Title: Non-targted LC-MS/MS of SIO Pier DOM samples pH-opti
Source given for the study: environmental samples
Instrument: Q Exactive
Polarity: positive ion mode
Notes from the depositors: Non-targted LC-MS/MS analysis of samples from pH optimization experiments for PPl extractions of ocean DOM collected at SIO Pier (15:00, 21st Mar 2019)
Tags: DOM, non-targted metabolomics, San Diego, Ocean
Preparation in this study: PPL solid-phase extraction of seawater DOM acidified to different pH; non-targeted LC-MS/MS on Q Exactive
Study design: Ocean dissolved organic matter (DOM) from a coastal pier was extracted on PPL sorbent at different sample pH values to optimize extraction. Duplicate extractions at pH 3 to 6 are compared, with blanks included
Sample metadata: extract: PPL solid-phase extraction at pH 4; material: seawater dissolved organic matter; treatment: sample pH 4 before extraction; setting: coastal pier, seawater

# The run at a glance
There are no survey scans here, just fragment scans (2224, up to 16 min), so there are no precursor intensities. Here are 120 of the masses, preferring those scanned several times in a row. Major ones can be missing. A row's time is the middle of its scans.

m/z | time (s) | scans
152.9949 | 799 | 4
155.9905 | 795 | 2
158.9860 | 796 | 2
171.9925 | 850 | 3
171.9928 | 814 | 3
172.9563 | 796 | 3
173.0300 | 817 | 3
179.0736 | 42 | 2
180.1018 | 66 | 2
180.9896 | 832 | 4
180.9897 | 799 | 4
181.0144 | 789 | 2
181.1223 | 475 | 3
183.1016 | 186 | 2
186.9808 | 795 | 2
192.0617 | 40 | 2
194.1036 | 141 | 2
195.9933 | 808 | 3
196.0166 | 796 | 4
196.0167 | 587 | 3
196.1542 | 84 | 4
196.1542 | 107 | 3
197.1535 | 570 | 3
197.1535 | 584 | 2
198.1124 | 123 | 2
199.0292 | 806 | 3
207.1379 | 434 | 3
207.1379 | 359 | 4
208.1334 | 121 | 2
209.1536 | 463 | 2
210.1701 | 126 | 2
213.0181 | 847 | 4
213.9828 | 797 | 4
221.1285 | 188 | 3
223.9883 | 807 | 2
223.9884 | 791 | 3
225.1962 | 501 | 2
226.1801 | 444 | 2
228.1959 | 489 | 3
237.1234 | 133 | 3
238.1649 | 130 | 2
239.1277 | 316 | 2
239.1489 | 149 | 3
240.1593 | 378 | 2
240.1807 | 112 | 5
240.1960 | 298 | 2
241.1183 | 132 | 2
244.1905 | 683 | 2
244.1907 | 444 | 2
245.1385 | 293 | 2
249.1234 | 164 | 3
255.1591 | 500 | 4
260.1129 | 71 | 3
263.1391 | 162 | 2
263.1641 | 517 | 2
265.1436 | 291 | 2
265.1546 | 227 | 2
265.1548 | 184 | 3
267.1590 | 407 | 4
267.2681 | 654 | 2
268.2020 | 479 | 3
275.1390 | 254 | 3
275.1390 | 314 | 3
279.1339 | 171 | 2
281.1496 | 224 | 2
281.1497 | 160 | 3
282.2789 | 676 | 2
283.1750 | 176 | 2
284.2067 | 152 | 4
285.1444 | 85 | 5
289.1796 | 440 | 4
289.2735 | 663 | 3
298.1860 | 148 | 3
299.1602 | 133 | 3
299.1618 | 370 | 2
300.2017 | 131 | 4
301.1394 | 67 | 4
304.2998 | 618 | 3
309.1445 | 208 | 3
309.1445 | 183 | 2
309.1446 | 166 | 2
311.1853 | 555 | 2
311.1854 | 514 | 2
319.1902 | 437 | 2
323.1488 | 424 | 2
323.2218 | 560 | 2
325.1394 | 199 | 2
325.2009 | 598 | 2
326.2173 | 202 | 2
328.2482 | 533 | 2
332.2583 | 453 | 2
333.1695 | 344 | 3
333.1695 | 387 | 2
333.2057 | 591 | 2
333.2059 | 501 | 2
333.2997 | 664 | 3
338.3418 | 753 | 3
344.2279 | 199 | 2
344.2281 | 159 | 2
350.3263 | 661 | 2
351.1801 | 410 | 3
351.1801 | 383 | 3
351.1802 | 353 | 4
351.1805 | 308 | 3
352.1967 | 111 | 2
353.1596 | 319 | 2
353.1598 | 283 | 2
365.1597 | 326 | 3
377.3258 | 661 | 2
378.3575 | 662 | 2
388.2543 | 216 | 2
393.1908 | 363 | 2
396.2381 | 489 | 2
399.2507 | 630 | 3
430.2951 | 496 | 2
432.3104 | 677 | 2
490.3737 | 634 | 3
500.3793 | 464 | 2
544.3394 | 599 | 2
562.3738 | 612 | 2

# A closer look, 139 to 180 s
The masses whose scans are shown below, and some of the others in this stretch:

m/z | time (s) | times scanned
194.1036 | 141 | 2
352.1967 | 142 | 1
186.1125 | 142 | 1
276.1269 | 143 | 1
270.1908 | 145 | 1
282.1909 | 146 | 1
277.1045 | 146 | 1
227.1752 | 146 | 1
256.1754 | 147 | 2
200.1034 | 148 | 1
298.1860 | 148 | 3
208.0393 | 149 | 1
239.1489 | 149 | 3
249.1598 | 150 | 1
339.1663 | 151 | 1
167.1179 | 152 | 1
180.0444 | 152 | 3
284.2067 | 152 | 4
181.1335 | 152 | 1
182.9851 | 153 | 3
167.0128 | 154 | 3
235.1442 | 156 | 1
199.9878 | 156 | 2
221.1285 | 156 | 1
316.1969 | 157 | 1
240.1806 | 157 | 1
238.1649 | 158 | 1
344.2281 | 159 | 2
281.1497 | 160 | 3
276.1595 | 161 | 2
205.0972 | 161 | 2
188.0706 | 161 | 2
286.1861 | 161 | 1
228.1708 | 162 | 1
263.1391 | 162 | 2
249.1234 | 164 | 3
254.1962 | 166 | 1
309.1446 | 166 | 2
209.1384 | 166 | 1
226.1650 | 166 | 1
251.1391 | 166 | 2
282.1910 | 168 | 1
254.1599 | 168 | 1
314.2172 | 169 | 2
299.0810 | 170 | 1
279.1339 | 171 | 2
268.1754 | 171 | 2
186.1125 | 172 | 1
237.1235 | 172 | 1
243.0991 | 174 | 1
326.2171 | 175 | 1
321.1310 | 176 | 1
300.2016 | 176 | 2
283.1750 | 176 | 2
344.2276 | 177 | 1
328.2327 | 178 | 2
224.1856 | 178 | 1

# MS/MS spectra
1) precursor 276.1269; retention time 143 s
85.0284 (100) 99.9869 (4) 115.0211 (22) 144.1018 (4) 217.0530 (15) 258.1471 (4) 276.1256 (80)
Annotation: Fragments: 217.0530 C9H13O4S+, 144.1018 C7H14NO2+, 115.0211 C5H7OS+, 85.0284 C4H5O2+. Best ion formula, uncertain: C12H22NO4S+. (p = 0.88)

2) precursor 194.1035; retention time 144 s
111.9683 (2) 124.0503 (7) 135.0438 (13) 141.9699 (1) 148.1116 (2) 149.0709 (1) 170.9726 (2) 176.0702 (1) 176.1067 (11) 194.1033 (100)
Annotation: Best ion formula, uncertain: C8H12N5O+. This spectrum alone may not be enough to confirm it.

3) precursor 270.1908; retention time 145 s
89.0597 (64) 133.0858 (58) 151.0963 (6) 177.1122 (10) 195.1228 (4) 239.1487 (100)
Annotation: Assigned ions: 239.1487 C10H23O6+, 195.1228 C8H19O5+, 177.1122 C8H17O4+, 151.0963 C6H15O4+, 133.0858 C6H13O3+, 89.0597 C4H9O2+. [M+NH4]+ of C11H24O6; best candidate, uncertain: 2,5,8,11,14-Pentaoxahexadecan-16-ol, COCCOCCOCCOCCOCCO. (p = 0.60). Likely class: Organooxygen compounds.
Chance of each structure for C11H24O6 [M+NH4]+:
- 2,5,8,11,14-Pentaoxahexadecan-16-ol, COCCOCCOCCOCCOCCO 0.60
- none of these 0.40

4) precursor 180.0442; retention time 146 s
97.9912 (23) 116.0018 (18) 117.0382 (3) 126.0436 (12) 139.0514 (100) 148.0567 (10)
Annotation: Reads as calcium adduct ion (CaC6H10N3O+). A better scan would help confirm this. (p = 0.88)

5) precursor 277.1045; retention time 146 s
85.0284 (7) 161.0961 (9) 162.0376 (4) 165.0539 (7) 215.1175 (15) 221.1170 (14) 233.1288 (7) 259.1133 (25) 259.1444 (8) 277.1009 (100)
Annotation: By mass alone: 85.0284 C4H5O2+.

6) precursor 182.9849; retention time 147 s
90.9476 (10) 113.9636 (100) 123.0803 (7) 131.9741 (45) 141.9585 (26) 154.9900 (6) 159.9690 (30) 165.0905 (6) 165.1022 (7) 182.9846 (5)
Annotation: Reads as iron adduct ion (FeC5H7N2O2+). A better scan would help confirm this. (p = 0.92)

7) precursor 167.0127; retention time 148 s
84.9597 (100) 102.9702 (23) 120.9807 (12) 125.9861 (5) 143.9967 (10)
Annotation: Likely inorganic or metal-containing ion. (p = 0.80)

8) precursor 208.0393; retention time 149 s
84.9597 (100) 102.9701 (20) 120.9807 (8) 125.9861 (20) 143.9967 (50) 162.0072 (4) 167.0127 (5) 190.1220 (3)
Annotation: Reads as calcium adduct ion (CaC7H10N3O2+). (p = 0.80)

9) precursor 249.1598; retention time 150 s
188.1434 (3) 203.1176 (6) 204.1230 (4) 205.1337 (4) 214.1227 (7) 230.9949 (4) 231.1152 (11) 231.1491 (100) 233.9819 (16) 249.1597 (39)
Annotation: Fragment formulas: 231.1491 C14H19N2O+, 214.1227 C14H16NO+, 203.1176 C12H15N2O+. C14H21N2O2+; most likely C14H20N2O2 as [M+H]+. No structure assigned. (p = 0.72)

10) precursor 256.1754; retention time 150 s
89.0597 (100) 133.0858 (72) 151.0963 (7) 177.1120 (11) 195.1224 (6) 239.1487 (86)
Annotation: Fragment formulas: 239.1487 C10H23O6+, 195.1224 C8H19O5+, 177.1120 C8H17O4+, 151.0963 C6H15O4+, 133.0858 C6H13O3+, 89.0597 C4H9O2+. Best structure, with high confidence: pentaethylene glycol, OCCOCCOCCOCCOCCO (C10H22O6, [M+NH4]+). (p = 0.91). Likely class: Organooxygen compounds.
Chance of each structure for C10H22O6 [M+NH4]+:
- pentaethylene glycol, OCCOCCOCCOCCOCCO 0.91
- none of these 0.09

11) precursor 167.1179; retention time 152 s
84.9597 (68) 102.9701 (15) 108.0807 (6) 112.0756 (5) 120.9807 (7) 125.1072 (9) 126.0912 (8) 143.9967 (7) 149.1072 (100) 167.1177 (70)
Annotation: Peaks explained: 149.1072 C9H13N2+, 126.0912 C7H12NO+, 125.1072 C7H13N2+, 108.0807 C7H10N+. C9H15N2O+; most likely C9H14N2O as [M+H]+. No structure assigned. (p = 0.82)

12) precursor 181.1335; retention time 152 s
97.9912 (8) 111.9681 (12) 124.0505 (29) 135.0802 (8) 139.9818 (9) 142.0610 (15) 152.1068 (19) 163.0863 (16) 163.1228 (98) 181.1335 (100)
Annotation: C10H17N2O+; most likely C10H16N2O as [M+H]+. No structure assigned. (p = 0.81)

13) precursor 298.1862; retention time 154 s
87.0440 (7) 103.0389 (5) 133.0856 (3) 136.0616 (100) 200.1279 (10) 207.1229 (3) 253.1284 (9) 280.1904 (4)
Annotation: The ion is C12H28NO7+. A better scan would help confirm this.

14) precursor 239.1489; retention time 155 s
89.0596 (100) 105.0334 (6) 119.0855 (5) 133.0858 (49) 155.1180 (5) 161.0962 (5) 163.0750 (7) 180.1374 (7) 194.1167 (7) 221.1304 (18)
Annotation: Appears at about the same time as scan 10, and together they fit one molecule, C10H22O6, as [M+NH4]+ there and [M+H]+ here. From this scan alone: Tentative formulas, best first: C10H23O6+, score 0.42. By mass alone: 133.0858 C6H13O3+, 89.0596 C4H9O2+.

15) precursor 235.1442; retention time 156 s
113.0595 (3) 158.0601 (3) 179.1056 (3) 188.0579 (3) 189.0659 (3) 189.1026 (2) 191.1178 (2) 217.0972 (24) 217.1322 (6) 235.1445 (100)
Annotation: The ion is C13H19N2O2+. This ion alone may not settle the call.

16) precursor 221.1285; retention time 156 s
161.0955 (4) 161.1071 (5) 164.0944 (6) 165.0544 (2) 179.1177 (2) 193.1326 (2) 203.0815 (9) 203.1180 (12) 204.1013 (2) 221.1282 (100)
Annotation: Peaks explained: 203.1180 C12H15N2O+, 161.1071 C10H13N2+. C12H17N2O2+; most likely C12H16N2O2 as [M+H]+. No structure assigned. (p = 0.81)

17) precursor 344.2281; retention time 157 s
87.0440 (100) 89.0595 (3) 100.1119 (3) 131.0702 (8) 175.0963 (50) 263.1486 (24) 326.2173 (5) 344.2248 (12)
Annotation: Fragment formulas: 175.0963 C8H15O4+, 87.0440 C4H7O2+. [M+NH4]+ of C14H30O8; best candidate, uncertain: heptaethylene glycol, OCCOCCOCCOCCOCCOCCOCCO. (p = 0.57).
Chance of each structure for C14H30O8 [M+NH4]+:
- heptaethylene glycol, OCCOCCOCCOCCOCCOCCOCCO 0.57
- none of these 0.43

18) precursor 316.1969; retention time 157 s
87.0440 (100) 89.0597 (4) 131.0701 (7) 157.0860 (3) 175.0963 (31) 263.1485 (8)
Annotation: Assigned ions: 263.1485 C12H23O6+, 131.0701 C6H11O3+, 87.0440 C4H7O2+. Best ion formula, uncertain: C12H30NO8+. (p = 0.66)

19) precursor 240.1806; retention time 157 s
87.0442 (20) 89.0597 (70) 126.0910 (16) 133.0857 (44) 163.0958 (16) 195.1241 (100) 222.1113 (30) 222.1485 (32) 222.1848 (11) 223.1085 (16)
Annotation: Best ion formula, uncertain: C10H26NO5+. This spectrum alone may not be enough to confirm it.

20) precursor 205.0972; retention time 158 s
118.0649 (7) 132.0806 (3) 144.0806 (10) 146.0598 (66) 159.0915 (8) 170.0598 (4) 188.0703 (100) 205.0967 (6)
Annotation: Fragments: 188.0703 C11H10NO2+, 159.0915 C10H11N2+, 146.0598 C9H8NO+, 144.0806 C10H10N+. Tryptophan, C11H12N2O2, [M+H]+, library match (level 2). SMILES NC(Cc1c[nH]c2ccccc12)C(=O)O Could also be O=C(O)CNCc1c[nH]c2ccccc12. Class: Organoheterocyclic compounds / Indoles and derivatives.

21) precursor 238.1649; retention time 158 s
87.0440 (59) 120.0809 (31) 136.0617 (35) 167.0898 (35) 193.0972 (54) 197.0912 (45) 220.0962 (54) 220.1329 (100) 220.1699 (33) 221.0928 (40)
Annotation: Best ion formula, uncertain: C10H24NO5+. This ion alone may not settle the call.

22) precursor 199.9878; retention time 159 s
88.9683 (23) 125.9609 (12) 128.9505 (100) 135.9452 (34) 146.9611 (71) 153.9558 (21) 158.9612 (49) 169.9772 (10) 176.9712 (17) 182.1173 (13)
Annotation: Likely inorganic or metal-containing ion. (p = 0.80)

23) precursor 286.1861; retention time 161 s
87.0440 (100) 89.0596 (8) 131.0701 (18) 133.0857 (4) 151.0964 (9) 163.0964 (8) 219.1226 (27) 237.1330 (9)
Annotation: Fragments: 219.1226 C10H19O5+, 131.0701 C6H11O3+, 87.0440 C4H7O2+. C11H28NO7+; most likely C11H24O7 as [M+NH4]+. No structure assigned. (p = 0.87). Likely class: Organooxygen compounds.
Chance of each structure for C11H24O7 [M+NH4]+:
- COC(O)COCCOCCOCCOCCO 0.23
- none of these 0.77

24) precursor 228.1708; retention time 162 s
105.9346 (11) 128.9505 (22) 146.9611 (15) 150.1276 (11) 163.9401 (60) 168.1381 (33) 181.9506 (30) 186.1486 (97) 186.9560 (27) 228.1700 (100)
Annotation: Best ion formula, uncertain: C11H22N3O2+. This spectrum alone may not be enough to confirm it.

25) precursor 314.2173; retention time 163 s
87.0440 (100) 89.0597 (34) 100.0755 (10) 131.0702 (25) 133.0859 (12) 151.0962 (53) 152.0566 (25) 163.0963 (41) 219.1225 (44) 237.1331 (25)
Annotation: Peaks explained: 219.1225 C10H19O5+, 163.0963 C7H15O4+, 151.0962 C6H15O4+, 87.0440 C4H7O2+. Best ion formula, uncertain: C13H32NO7+. (p = 0.62)

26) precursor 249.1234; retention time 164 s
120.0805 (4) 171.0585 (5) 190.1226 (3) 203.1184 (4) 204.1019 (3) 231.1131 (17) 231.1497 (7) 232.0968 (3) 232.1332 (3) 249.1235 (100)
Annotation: Fragments: 231.1131 C13H15N2O2+, 203.1184 C12H15N2O+. Best ion formula, uncertain: C13H17N2O3+. (p = 0.82)

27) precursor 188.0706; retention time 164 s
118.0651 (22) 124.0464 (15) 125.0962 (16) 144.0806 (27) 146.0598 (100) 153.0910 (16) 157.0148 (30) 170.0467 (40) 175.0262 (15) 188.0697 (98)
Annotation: Appears at about the same time as scan 20, and together they fit one molecule, C11H12N2O2, as [M+H]+ there and [M+H-NH3]+ here. The ion is then C11H10NO2+.

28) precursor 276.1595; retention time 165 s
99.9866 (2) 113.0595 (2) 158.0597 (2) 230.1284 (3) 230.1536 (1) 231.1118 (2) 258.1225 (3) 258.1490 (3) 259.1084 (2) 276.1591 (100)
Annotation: Best ion formula, uncertain: C16H22NO3+. (p = 0.60)

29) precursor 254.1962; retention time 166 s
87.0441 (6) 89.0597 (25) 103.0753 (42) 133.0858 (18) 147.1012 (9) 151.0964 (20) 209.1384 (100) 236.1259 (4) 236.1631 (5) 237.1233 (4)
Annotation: Assigned product ions: 209.1384 C9H21O5+, 151.0964 C6H15O4+, 103.0753 C5H11O2+, 89.0597 C4H9O2+. C11H28NO5+; most likely C11H24O5 as [M+NH4]+. No structure assigned. (p = 0.76). Likely class: Organooxygen compounds.
Chance of each structure for C11H24O5 [M+NH4]+:
- 1-[2-[2-(2-ethoxyethoxy)ethoxy]ethoxy]-2-methoxyethane, CCOCCOCCOCCOCCOC 0.21
- none of these 0.79

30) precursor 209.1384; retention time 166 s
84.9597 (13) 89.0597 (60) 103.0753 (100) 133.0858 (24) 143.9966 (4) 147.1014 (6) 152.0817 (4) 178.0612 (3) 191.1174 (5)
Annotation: Assigned ions: 147.1014 C7H15O3+, 133.0858 C6H13O3+, 103.0753 C5H11O2+, 89.0597 C4H9O2+. Likely COCCOCCOCCOCCO (C9H20O5, [M+H]+). (p = 0.81). Likely class: Organooxygen compounds.
Chance of each structure for C9H20O5 [M+H]+:
- COCCOCCOCCOCCO 0.81
- none of these 0.19

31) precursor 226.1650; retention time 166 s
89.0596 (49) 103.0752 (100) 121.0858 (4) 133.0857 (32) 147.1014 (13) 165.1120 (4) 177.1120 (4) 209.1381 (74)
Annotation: Comes out with scan 30, and the two masses fit one molecule, C9H20O5, as [M+H]+ there and [M+NH4]+ here. Peaks explained: 209.1381 C9H21O5+, 103.0752 C5H11O2+, 89.0596 C4H9O2+. Likely COCCOCCOCCOCCO (C9H20O5, [M+NH4]+). (p = 0.81). Likely class: Organooxygen compounds.
Chance of each structure for C9H20O5 [M+NH4]+:
- COCCOCCOCCOCCO 0.81
- none of these 0.19

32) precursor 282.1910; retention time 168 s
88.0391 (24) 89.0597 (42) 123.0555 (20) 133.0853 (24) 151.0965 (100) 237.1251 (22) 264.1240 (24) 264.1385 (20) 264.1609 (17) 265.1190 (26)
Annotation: Best ion formula, uncertain: C12H28NO6+. This ion alone may not settle the call. (p = 0.64)

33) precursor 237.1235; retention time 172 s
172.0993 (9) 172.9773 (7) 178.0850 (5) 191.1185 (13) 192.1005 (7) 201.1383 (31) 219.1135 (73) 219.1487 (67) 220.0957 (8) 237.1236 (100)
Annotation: Best ion formula, uncertain: C12H17N2O3+. This spectrum alone may not be enough to confirm it. (p = 0.74)

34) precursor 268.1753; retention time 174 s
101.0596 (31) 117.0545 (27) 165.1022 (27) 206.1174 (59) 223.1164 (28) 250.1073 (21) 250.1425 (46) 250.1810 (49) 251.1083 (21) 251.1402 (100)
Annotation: The ion is C11H26NO6+. A better scan would help confirm this.

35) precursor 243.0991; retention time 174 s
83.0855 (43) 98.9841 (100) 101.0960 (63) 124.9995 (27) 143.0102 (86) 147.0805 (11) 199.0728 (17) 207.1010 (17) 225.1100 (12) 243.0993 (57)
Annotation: Fragments: 199.0728 C6H16O5P+, 143.0102 C2H8O5P+, 124.9995 C2H6O4P+, 101.0960 C6H13O+, 98.9841 H4O4P+, 83.0855 C6H11+. Best ion formula, uncertain: C8H20O6P+. (p = 0.65).
Chance of each structure for C8H19O6P [M+H]+:
- 2-butoxyethyl 2-hydroxyethyl hydrogen phosphate, CCCCOCCOP(=O)(O)OCCO 0.43
- none of these 0.57

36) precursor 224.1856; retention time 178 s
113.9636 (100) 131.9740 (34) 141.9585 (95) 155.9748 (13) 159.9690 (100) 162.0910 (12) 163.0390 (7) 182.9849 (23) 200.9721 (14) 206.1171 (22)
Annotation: The ion is C10H26NO4+. Much of the strong signal is not assigned to this ion.

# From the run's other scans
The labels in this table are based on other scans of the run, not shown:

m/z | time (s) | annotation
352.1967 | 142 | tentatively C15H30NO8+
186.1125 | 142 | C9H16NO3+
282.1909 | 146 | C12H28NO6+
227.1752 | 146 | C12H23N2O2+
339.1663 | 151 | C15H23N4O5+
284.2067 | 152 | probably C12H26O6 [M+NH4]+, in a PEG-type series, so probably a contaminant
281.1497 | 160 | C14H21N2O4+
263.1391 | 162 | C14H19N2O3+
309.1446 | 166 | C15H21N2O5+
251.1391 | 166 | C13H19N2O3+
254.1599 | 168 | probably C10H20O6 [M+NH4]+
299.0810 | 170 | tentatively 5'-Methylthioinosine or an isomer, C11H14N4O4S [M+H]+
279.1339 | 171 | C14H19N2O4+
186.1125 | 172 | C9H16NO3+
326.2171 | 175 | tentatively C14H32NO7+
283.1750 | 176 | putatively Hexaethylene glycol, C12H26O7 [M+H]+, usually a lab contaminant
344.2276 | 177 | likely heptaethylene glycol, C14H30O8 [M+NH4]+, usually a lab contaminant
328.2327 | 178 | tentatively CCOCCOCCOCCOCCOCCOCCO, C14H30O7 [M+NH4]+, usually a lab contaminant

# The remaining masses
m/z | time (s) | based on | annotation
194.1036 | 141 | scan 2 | tentatively C8H12N5O+
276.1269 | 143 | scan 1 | tentatively C12H22NO4S+
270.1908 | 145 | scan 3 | tentatively 2,5,8,11,14-Pentaoxahexadecan-16-ol, C11H24O6 [M+NH4]+, usually a lab contaminant
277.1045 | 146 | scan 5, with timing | probably [M+K]+ of the molecule that gives 256.1754 (pentaethylene glycol), usually a lab contaminant
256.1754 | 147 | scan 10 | pentaethylene glycol, C10H22O6 [M+NH4]+, usually a lab contaminant
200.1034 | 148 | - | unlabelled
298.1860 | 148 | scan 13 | probably C12H28NO7+
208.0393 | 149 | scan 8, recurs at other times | probably a calcium adduct ion (perhaps background, or a peak's tail)
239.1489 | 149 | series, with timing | probably [M+H]+ of the molecule that gives 256.1754 (pentaethylene glycol), usually a lab contaminant
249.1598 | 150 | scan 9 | probably C14H20N2O2 [M+H]+
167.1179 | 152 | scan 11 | probably C9H14N2O [M+H]+
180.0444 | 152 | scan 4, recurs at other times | probably a calcium adduct ion (perhaps background, or a peak's tail)
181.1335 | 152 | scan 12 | probably C10H16N2O [M+H]+
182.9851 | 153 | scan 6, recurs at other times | probably an iron adduct ion (perhaps background, or a peak's tail)
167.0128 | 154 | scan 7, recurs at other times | probably an inorganic or metal-containing ion (perhaps background, or a peak's tail)
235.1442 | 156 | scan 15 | probably C13H19N2O2+
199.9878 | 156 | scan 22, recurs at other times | probably an inorganic or metal-containing ion (perhaps background, or a peak's tail)
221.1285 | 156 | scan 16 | probably C12H16N2O2 [M+H]+
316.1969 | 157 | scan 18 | tentatively C12H30NO8+
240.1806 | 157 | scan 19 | tentatively C10H26NO5+, in a PEG-type series, so probably a contaminant
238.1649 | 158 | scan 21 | tentatively C10H24NO5+
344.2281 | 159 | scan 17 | tentatively heptaethylene glycol, C14H30O8 [M+NH4]+, usually a lab contaminant
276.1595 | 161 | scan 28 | tentatively C16H22NO3+
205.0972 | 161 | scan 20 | putatively Tryptophan or an isomer, C11H12N2O2 [M+H]+
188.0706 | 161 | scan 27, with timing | probably [M+H-NH3]+ of the molecule that gives 205.0972 (putatively Tryptophan or an isomer)
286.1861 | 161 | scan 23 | probably C11H24O7 [M+NH4]+
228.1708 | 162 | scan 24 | tentatively C11H22N3O2+
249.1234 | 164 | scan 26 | tentatively C13H17N2O3+
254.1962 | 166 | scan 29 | probably C11H24O5 [M+NH4]+
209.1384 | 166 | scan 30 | likely COCCOCCOCCOCCO, C9H20O5 [M+H]+, usually a lab contaminant
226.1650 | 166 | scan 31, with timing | probably [M+NH4]+ of the molecule that gives 209.1384 (likely COCCOCCOCCOCCO), usually a lab contaminant
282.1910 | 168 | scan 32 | tentatively C12H28NO6+
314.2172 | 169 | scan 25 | tentatively C13H32NO7+, in a PEG-type series, so probably a contaminant
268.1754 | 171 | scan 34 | probably C11H26NO6+
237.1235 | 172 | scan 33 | tentatively C12H17N2O3+
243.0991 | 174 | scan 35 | tentatively C8H20O6P+
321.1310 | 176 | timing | probably [M+K]+ of the molecule that gives 283.1750 (putatively Hexaethylene glycol), usually a lab contaminant
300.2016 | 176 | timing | probably [M+NH4]+ of the molecule that gives 283.1750 (putatively Hexaethylene glycol), usually a lab contaminant
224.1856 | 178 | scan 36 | probably C10H26NO4+ (the spectrum may be mixed)

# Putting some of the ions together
- At 147 s, 3 masses probably come from one molecule, pentaethylene glycol (C10H22O6), usually a lab contaminant: 256.1754 [M+NH4]+, 239.1489 [M+H]+ and 277.1045 [M+K]+.
- At 161 s, 2 masses probably come from one molecule, putatively Tryptophan or an isomer (C11H12N2O2): 205.0972 [M+H]+ and 188.0706 [M+H-NH3]+.
- At 166 s, 2 masses probably come from one molecule, likely COCCOCCOCCOCCO (C9H20O5), usually a lab contaminant: 209.1384 [M+H]+ and 226.1650 [M+NH4]+.
- At 176 s, 3 masses probably come from one molecule, putatively Hexaethylene glycol (C12H26O7), usually a lab contaminant: 283.1750 [M+H]+, 300.2016 [M+NH4]+ and 321.1310 [M+K]+.